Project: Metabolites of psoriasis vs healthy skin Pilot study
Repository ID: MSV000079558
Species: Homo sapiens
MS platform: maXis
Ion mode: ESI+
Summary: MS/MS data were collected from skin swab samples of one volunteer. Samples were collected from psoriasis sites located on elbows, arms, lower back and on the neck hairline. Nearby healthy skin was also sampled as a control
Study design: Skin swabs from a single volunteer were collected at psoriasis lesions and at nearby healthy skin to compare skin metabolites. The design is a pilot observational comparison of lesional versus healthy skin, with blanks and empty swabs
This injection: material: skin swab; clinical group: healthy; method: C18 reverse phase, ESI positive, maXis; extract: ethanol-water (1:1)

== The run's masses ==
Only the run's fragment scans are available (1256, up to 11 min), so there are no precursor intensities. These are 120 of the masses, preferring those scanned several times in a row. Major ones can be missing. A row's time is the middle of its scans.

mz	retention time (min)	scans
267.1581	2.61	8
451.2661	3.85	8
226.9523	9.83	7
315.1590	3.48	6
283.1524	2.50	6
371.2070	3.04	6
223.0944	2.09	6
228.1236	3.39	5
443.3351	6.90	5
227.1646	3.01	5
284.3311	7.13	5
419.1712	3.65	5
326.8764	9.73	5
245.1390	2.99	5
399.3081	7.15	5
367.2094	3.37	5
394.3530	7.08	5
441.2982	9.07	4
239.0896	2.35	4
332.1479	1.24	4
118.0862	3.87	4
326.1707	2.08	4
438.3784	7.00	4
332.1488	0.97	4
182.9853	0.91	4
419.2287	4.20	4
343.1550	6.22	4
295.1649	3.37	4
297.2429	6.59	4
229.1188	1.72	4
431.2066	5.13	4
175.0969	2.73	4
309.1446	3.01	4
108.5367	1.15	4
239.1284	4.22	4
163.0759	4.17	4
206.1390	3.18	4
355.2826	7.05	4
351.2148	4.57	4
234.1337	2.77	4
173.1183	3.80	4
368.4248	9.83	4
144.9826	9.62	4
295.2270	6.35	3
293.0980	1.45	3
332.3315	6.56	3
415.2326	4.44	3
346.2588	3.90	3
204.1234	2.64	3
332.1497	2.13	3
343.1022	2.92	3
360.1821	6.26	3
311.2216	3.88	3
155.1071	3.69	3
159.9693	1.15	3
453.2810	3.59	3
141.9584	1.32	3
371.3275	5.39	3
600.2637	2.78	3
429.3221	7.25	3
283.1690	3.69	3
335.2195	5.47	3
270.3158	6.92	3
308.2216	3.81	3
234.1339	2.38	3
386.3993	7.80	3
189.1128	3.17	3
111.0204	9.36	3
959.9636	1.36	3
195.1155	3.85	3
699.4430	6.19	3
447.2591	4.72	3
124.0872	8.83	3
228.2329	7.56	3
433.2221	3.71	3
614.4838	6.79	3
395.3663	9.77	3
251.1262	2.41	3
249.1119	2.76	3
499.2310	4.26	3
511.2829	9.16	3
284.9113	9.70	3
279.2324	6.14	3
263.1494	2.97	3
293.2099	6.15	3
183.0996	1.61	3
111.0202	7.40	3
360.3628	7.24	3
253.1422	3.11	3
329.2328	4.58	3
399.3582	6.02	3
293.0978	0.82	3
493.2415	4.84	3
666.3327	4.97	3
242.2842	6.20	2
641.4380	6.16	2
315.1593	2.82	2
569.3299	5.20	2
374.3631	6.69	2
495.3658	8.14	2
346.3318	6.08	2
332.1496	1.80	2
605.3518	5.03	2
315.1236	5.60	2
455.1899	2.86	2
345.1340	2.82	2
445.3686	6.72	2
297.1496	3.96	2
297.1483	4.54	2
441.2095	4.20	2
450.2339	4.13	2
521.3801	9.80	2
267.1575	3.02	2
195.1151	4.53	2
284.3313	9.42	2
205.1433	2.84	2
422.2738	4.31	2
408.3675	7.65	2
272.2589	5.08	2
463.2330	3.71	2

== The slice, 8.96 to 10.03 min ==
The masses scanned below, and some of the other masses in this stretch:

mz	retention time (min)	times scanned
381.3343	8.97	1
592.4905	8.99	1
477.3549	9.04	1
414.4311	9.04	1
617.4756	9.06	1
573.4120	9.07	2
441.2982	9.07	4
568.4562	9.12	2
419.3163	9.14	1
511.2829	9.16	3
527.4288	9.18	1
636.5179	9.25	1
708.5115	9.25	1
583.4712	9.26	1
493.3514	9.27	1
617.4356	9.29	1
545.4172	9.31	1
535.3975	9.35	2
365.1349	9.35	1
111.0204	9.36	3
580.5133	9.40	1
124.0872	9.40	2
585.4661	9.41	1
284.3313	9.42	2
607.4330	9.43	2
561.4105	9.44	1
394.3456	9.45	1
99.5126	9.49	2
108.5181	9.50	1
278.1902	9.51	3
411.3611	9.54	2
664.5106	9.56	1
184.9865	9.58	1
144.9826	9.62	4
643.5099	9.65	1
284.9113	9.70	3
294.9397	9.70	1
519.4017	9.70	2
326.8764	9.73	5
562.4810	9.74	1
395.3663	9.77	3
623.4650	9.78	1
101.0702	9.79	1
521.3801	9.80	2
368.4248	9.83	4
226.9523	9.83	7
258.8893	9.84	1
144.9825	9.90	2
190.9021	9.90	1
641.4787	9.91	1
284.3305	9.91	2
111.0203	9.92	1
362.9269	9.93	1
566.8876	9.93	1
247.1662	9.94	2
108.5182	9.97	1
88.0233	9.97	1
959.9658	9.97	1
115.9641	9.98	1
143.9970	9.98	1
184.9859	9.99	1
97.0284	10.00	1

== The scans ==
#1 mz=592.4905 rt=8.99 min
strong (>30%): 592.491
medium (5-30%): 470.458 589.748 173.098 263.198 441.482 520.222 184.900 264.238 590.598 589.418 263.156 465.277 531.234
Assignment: Best ion formula, uncertain: C34H67NNaO5+. Another ion of the same compound would help confirm this.

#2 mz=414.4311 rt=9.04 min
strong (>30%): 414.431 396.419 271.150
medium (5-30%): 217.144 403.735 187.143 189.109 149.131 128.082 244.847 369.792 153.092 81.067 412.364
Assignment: Best ion formula, uncertain: C26H56NO2+.

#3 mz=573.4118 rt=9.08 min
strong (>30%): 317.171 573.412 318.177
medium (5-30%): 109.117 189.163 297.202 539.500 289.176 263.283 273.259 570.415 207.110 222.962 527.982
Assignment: Formula candidates: C30H57N2O8+, score 0.16.

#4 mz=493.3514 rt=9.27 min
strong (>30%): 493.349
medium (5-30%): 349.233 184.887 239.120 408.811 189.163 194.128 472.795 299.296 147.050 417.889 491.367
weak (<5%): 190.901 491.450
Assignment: Best ion formula, uncertain: C27H50NaO6+.

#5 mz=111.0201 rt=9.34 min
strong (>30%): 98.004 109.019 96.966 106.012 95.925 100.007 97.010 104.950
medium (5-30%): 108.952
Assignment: Best ion formula, uncertain: C2H8O3P+. A better scan would help confirm this. Much of the strong signal is not assigned to this ion.

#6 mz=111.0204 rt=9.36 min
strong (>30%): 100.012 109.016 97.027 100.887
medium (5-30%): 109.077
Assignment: Best ion formula, uncertain: C2H8O3P+. A better scan would help confirm this.

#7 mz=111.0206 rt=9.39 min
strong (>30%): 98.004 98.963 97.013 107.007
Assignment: Best ion formula, uncertain: C2H8O3P+. A better scan would help confirm this. Much of the strong signal is not assigned to this ion.

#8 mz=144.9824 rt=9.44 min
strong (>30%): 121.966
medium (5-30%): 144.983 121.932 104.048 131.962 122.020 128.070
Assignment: Likely iron adduct ion: FeC3H7NO2+. A better scan would help confirm this. Confidence 0.93.

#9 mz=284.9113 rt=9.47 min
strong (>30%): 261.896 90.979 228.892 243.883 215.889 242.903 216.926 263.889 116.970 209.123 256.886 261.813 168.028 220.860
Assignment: Likely inorganic or metal-containing ion. Confidence 0.65.

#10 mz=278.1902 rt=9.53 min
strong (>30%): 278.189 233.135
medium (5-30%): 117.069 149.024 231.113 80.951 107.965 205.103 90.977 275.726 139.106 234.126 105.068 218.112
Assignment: Best ion formula, uncertain: C20H24N+.

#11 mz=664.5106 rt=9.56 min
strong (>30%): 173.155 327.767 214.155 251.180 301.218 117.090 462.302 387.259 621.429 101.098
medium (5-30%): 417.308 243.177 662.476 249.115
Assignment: Unassigned.

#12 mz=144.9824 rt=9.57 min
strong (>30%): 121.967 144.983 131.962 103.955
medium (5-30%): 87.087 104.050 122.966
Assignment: Likely iron adduct ion: FeC3H7NO2+. A better scan would help confirm this. Confidence 0.93.

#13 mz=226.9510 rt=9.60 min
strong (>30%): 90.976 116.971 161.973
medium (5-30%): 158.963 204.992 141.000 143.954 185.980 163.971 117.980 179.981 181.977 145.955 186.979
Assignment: Likely salt cluster ion. Confidence 0.65.

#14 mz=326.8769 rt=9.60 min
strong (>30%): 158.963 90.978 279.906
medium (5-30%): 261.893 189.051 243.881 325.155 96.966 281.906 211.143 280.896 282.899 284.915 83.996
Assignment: Likely inorganic or metal-containing ion. Confidence 0.65.

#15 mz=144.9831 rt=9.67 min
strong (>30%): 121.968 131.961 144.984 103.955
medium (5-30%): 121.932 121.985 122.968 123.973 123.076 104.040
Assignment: Likely iron adduct ion: FeC3H7NO2+. A better scan would help confirm this. Confidence 0.87.

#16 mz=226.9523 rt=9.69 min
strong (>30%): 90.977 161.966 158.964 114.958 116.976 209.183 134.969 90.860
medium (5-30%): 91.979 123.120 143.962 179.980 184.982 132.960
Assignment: Likely salt cluster ion. Confidence 0.65.

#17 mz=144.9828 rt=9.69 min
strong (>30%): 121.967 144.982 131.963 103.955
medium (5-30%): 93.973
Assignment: Likely iron adduct ion: FeC3H7NO2+. A better scan would help confirm this. Confidence 0.91.

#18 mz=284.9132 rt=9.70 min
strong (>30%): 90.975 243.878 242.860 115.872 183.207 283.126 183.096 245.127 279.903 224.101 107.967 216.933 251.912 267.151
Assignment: Likely inorganic or metal-containing ion. Confidence 0.65.

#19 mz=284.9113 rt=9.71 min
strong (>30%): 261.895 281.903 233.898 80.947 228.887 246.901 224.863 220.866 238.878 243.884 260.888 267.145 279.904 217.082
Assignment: Likely inorganic or metal-containing ion. Confidence 0.65.

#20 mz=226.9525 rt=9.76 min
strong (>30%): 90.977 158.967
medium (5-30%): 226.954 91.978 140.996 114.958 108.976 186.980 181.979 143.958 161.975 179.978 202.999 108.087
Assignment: Likely salt cluster ion. Confidence 0.65.

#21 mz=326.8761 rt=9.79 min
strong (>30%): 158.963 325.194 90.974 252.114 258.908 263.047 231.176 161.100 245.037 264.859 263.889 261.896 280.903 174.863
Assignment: Likely inorganic or metal-containing ion. Confidence 0.65.

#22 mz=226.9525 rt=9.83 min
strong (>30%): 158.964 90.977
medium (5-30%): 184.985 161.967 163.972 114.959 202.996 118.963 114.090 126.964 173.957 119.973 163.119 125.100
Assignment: Likely salt cluster ion. Confidence 0.65.

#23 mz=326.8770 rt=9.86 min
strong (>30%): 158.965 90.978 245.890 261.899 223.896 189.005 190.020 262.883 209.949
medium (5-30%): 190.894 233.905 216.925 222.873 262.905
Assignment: Likely inorganic or metal-containing ion. Confidence 0.65.

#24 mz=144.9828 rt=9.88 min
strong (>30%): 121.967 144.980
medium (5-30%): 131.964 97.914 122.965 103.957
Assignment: Likely inorganic or metal-containing ion. Confidence 0.80.

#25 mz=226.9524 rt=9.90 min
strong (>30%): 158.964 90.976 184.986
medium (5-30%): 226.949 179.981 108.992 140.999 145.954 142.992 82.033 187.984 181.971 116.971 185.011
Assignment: Likely salt cluster ion. Confidence 0.65.

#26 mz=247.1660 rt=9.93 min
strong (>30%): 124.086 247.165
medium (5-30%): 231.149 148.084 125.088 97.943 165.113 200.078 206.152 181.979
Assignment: Best ion formula, uncertain: C12H19N6+. Confidence 0.74.
Peaks: 124.086: C6H10N3+; 165.113: C8H13N4+ (C4H6N2 lost); 231.149: C12H17N5+•; 247.165: C12H19N6+ (precursor)

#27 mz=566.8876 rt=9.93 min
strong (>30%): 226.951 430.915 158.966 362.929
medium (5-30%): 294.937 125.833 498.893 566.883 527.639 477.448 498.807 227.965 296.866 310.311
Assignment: Likely salt cluster ion. Confidence 0.65.

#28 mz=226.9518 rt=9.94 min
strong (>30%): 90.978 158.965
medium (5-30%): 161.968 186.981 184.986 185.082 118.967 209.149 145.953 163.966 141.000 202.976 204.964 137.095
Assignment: Likely salt cluster ion. Confidence 0.65.

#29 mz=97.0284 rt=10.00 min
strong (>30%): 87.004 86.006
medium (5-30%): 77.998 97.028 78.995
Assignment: Best ion formula, uncertain: C5H5O2+. This spectrum alone may not be enough to confirm it. Much of the strong signal is not assigned to this ion.

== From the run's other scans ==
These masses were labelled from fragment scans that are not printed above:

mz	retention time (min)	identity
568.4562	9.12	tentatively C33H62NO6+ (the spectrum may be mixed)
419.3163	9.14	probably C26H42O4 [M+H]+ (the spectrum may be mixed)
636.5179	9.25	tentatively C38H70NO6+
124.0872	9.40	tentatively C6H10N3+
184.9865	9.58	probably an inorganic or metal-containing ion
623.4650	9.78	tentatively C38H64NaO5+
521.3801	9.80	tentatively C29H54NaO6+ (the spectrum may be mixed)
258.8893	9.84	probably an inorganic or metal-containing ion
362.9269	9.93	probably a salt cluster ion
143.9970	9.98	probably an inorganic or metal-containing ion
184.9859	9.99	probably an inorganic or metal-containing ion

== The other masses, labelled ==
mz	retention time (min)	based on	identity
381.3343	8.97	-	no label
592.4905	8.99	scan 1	tentatively C34H67NNaO5+
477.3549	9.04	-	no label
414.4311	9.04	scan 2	tentatively C26H56NO2+
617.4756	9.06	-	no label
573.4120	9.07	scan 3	no label
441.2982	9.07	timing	probably [M+Na]+ of the molecule that gives 419.3163 (C26H42O4)
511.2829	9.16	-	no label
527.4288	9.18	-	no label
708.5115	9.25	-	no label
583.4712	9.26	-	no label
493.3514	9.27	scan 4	tentatively C27H50NaO6+
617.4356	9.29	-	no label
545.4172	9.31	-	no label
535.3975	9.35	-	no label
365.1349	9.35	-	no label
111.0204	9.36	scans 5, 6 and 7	tentatively C2H8O3P+ (the spectrum may be mixed)
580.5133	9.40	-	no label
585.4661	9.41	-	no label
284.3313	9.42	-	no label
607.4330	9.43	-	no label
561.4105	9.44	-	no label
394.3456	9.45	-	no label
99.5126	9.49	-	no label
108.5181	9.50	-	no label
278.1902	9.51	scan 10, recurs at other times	tentatively C20H24N+ (perhaps background, or a peak's tail)
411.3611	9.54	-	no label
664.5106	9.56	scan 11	no label
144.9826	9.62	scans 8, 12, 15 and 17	probably an iron adduct ion
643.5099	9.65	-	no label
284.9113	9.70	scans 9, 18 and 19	probably an inorganic or metal-containing ion
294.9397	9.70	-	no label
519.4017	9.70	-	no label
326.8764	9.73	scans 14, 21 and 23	probably an inorganic or metal-containing ion
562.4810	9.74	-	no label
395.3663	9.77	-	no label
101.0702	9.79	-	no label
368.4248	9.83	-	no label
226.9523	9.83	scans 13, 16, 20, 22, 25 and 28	probably a salt cluster ion
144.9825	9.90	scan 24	probably an inorganic or metal-containing ion
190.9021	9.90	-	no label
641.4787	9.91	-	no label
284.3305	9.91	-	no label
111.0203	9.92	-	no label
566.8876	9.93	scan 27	probably a salt cluster ion
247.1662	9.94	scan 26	tentatively C12H19N6+
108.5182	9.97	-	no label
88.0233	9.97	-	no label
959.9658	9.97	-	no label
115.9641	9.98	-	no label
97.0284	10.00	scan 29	tentatively C5H5O2+ (the spectrum may be mixed)

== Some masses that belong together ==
- At 9.14 min, 2 masses probably come from one molecule, C26H42O4: 419.3163 [M+H]+ and 441.2982 [M+Na]+.